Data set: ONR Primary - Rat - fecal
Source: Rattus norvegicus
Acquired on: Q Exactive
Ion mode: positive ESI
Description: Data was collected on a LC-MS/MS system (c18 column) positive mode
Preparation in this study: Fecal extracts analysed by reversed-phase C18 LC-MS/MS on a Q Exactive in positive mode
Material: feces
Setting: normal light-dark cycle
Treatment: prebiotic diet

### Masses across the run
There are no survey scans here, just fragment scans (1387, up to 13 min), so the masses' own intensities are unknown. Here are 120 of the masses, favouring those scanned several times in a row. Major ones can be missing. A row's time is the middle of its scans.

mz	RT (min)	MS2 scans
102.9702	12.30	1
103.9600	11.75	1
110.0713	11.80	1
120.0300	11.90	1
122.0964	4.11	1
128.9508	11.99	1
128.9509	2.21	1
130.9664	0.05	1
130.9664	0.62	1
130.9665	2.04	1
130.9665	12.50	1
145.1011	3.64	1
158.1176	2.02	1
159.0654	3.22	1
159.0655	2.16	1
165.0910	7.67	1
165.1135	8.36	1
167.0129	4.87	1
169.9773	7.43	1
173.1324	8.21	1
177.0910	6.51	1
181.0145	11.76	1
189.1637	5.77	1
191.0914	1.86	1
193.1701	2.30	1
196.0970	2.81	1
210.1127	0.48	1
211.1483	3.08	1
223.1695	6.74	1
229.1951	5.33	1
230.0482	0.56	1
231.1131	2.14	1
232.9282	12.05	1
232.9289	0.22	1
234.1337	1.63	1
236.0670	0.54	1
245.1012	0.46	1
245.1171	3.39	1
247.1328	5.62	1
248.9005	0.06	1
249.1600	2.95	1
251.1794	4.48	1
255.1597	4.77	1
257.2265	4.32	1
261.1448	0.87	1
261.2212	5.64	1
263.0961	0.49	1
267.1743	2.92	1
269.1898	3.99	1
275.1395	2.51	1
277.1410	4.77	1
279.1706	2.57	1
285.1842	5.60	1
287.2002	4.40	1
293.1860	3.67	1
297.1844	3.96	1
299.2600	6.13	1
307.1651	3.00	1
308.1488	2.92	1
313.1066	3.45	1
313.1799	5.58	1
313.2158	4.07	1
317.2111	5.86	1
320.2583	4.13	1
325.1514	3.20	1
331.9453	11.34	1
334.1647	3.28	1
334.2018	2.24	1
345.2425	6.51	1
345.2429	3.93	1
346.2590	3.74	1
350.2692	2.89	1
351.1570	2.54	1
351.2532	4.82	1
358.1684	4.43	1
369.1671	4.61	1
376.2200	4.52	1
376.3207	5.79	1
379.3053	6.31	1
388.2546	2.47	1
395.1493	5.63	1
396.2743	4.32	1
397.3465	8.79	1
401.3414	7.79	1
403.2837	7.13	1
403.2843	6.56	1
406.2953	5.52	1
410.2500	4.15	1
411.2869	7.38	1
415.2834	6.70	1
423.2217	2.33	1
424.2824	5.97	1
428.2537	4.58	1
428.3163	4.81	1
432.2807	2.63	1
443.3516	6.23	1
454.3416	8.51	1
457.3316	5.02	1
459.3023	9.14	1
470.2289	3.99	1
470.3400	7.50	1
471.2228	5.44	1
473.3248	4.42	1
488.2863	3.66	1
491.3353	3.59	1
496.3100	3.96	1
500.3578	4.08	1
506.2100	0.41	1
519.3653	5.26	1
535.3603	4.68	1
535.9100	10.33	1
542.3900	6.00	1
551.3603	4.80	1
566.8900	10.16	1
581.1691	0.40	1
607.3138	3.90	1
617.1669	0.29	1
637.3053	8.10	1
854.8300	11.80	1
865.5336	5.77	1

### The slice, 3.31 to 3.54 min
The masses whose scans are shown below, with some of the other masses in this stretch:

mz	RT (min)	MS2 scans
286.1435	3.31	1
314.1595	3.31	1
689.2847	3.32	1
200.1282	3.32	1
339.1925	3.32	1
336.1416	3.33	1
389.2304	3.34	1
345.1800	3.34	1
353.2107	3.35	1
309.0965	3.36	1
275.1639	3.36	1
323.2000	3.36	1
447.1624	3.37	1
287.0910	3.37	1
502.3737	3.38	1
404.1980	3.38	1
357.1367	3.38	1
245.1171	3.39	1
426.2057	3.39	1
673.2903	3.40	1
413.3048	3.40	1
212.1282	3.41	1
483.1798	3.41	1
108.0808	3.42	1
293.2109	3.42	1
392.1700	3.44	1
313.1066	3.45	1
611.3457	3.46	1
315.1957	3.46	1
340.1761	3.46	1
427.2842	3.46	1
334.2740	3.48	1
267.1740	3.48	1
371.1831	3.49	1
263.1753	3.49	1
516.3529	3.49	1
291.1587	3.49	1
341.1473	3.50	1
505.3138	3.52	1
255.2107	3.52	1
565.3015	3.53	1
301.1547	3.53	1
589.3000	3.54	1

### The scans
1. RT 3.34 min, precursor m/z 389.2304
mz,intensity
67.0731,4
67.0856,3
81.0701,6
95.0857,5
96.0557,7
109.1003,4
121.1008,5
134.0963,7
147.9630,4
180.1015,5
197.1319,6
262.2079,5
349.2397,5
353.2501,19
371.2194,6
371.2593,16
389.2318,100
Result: Losses from the precursor: H2O to 371.2194. Composition C21H34NaO5+; not identified further. This scan alone may not settle the call.

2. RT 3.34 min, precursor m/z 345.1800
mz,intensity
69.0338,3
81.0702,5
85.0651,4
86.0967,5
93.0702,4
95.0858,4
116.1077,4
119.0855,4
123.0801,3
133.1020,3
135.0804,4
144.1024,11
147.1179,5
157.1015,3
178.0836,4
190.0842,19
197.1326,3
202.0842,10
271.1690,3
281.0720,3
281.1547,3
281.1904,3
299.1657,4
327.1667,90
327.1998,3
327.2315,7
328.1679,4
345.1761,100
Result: Fragments with one fitting formula: 144.1024 C7H14NO2+, 86.0967 C5H12N+, 81.0702 C6H9+. No formula scored well. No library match.

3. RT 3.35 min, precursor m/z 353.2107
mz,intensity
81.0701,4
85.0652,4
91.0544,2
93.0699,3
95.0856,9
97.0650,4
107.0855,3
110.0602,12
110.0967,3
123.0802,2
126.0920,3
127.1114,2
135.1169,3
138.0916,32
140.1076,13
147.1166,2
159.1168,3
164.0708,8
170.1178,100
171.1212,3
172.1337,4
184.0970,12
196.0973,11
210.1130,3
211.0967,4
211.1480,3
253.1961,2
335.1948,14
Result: Fragments with one fitting formula: 140.1076 C8H14NO+, 138.0916 C8H12NO+, 110.0602 C6H8NO+, 95.0856 C7H11+. No formula scored well. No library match.

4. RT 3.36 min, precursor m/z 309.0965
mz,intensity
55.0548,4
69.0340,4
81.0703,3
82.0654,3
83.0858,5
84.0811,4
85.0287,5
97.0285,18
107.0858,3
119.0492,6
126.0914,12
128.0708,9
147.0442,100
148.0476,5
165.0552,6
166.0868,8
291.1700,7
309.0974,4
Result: Losses from the precursor: C6H10O5 to 147.0442. Tentative composition C15H17O7+.

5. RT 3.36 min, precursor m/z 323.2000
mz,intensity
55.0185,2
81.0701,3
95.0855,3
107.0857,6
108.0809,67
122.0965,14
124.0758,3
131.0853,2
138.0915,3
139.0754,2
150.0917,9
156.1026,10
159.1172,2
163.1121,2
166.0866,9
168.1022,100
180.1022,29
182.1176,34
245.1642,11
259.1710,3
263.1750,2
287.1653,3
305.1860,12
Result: Fragments with one fitting formula: 122.0965 C8H12N+, 108.0809 C7H10N+, 107.0857 C8H11+. No formula scored well. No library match.

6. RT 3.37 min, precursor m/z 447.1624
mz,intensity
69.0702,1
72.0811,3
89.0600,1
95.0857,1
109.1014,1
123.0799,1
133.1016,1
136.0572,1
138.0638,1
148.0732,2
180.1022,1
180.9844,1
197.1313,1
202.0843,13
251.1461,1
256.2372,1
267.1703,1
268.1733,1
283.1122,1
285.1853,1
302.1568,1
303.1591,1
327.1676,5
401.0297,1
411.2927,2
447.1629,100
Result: Fragments with one fitting formula: 133.1016 C10H13+, 109.1014 C8H13+, 95.0857 C7H11+, 89.0600 C4H9O2+, 72.0811 C4H10N+. No formula scored well. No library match.

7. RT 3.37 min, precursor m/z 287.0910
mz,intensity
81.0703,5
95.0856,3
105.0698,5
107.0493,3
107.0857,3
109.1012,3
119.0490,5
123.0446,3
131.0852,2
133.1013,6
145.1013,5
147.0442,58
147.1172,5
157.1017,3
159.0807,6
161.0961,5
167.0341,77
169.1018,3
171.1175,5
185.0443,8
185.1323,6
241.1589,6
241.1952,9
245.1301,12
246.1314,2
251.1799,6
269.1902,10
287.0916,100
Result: Tentatively Sakuranetin, COc1cc(O)c2c(c1)OC(c1ccc(O)cc1)CC2=O (C16H14O5, [M+H]+). Likely class: Flavonoids.
Ranked candidates for C16H14O5 [M+H]+: Sakuranetin, COc1cc(O)c2c(c1)OC(c1ccc(O)cc1)CC2=O: 68%; not listed: 32%

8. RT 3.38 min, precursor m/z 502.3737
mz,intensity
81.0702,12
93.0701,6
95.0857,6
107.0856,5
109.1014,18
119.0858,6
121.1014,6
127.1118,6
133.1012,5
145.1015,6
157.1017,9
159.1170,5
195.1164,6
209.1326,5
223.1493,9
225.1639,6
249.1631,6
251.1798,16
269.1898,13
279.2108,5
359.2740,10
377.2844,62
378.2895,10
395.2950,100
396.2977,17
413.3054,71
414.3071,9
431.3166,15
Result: Ion C27H52NO7+, likely [M+NH4]+ of C27H48O7; structure open. Much of the strong signal is not assigned to this ion.

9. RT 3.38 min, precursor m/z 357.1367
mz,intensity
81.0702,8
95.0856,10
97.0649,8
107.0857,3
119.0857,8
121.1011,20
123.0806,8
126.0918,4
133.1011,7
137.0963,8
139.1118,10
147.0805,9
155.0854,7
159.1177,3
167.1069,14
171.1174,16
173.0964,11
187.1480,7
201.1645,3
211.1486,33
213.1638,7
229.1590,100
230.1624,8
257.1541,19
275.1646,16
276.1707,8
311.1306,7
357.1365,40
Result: Ion C17H25O6S+, likely [M+H]+ of C17H24O6S; structure open.

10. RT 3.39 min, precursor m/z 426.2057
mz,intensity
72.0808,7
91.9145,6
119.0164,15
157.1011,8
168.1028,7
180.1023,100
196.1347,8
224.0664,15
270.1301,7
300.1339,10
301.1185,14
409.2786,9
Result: Fragments with one fitting formula: 168.1028 C9H14NO2+, 157.1011 C12H13+, 72.0808 C4H10N+. No formula scored well. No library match.

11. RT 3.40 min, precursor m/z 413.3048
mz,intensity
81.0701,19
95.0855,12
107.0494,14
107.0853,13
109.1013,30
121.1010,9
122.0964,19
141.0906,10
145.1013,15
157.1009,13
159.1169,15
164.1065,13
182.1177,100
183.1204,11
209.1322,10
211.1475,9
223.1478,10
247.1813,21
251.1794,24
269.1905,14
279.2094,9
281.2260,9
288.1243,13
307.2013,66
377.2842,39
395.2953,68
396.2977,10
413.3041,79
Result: Losses from the precursor: H2O to 395.2953, 2 H2O to 377.2842. Ion C27H41O3+, likely [M+H-2H2O]+ of C27H44O5; structure open. Likely class: Steroids and steroid derivatives.

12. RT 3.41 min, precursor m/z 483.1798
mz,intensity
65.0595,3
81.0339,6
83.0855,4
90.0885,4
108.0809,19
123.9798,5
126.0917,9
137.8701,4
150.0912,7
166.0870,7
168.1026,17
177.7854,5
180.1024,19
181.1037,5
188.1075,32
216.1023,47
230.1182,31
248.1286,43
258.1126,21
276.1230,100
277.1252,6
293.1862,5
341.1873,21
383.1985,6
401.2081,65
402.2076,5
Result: Fragments with one fitting formula: 168.1026 C9H14NO2+, 166.0870 C9H12NO2+, 126.0917 C7H12NO+, 108.0809 C7H10N+, 81.0339 C5H5O+. Candidate ion formulas, none certain: C22H31N2O8S+, score 0.40. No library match.

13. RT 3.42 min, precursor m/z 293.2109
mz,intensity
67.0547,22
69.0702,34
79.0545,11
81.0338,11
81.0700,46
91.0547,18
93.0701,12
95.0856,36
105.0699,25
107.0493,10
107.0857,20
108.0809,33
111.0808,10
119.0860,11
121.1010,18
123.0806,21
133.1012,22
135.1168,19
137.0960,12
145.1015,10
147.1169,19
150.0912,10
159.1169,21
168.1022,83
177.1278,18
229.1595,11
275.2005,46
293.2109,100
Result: Losses from the precursor: H2O to 275.2005. Composition C18H29O3+; not identified further.

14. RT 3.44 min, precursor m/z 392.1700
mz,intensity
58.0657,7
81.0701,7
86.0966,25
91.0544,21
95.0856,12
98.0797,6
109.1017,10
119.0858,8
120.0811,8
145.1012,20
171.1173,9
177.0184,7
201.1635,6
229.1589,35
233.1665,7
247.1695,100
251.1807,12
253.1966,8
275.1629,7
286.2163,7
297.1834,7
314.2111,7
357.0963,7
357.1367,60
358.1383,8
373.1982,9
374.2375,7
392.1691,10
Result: Tentative composition C20H26NO7+. This scan alone may not settle the call.

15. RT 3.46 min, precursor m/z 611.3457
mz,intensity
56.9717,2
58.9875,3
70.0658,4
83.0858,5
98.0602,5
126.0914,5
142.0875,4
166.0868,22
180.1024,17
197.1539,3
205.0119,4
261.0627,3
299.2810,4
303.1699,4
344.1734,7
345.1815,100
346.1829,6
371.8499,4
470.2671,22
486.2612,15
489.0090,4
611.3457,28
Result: Ion C33H47N4O7+, likely [M+H]+ of C33H46N4O7; structure open. Likely class: Tetrapyrroles and derivatives.
Ranked candidates for C33H46N4O7 [M+H]+: CCC1C(C=C2NC(Cc3[nH]c(CC4NC(=O)C(C(C)O)=C4C)c(C)c3CCC(=O)O)=C(CCC(=O)O)C2C)NC(=O)C1C: 9%; CCC1C(CC2=NC(Cc3[nH]c(CC4NC(=O)C(CCO)=C4C)c(C)c3CCC(=O)O)C(CCC(=O)O)=C2C)NC(=O)C1C (in silico): 7%; CCC1=C(C)C(Cc2[nH]c(Cc3[nH]c(CC4NC(=O)C(C)C4CCO)c(C)c3CCC(=O)O)c(CCC(=O)O)c2C)NC1=O (in silico): 4%; not listed: 80%

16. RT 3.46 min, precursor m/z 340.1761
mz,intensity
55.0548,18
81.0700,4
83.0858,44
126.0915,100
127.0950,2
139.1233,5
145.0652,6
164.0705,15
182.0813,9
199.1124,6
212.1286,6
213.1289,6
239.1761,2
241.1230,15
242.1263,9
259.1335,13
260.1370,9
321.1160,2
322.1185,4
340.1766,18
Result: Tentative composition C17H26NO6+. This scan alone may not settle the call.

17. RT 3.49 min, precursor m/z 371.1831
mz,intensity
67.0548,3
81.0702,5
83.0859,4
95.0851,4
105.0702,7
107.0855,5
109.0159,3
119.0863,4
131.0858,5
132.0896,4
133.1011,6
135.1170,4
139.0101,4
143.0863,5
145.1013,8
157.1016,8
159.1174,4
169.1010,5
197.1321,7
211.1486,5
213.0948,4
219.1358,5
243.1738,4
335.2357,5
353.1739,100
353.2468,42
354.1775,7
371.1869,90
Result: Losses from the precursor: H2O to 353.1739. Fragments with one fitting formula: 169.1010 C13H13+, 157.1016 C12H13+, 145.1013 C11H13+, 133.1011 C10H13+, 105.0702 C8H9+. No formula scored well. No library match.

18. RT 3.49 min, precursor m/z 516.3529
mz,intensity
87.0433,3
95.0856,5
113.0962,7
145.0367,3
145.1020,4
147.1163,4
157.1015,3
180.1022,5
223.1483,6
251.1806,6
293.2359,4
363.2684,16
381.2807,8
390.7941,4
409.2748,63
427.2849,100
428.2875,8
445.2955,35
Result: Ion C27H50NO8+, likely [M+NH4]+ of C27H46O8; structure open. Likely class: Steroids and steroid derivatives.

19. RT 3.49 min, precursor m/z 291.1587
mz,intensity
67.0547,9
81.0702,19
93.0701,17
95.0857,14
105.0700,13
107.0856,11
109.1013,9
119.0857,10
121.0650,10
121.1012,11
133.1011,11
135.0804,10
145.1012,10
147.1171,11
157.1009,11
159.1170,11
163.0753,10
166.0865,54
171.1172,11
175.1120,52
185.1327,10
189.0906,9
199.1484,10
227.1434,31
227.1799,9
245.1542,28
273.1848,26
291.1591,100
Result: Losses from the precursor: CH2O2 to 245.1542, CH2O2 + H2O to 227.1434, C5H8O4 to 159.1170, C6H10O4 to 145.1012. Tentative composition C17H23O4+.

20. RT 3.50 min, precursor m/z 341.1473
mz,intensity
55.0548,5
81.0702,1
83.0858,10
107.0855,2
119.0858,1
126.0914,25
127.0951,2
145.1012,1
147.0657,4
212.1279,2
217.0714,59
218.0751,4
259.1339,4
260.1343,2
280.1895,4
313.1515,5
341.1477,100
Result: Tentative composition C17H22N2NaO4+. This scan alone may not settle the call.

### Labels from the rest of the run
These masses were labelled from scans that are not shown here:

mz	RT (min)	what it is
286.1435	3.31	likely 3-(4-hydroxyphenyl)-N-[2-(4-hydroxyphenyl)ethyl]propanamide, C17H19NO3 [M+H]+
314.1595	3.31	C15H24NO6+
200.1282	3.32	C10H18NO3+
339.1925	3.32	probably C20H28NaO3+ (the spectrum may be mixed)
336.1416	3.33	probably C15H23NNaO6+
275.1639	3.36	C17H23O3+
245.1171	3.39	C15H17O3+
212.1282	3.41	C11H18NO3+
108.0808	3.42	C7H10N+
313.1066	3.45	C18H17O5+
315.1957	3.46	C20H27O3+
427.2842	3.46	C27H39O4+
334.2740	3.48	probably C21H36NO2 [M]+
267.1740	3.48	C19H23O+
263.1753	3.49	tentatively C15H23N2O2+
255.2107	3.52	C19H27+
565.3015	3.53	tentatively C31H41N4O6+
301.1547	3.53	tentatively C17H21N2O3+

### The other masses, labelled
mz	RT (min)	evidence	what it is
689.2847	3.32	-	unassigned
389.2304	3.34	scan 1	probably C21H34NaO5+
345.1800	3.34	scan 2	unassigned
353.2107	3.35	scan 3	unassigned
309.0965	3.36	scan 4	tentatively C15H17O7+
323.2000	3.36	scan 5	unassigned
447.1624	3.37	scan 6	unassigned
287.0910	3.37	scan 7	tentatively Sakuranetin, C16H14O5 [M+H]+
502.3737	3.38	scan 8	probably C27H48O7 [M+NH4]+ (the spectrum may be mixed)
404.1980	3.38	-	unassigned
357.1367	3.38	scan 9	probably C17H24O6S [M+H]+
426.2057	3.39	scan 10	unassigned
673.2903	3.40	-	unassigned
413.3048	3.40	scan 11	probably C27H44O5 [M+H-2H2O]+
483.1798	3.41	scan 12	unassigned
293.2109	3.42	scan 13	C18H29O3+
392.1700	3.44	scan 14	tentatively C20H26NO7+
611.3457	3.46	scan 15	probably C33H46N4O7 [M+H]+
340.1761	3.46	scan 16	tentatively C17H26NO6+
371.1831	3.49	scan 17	unassigned
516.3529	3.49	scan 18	probably C27H46O8 [M+NH4]+
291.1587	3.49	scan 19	tentatively C17H23O4+
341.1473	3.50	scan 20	tentatively C17H22N2NaO4+
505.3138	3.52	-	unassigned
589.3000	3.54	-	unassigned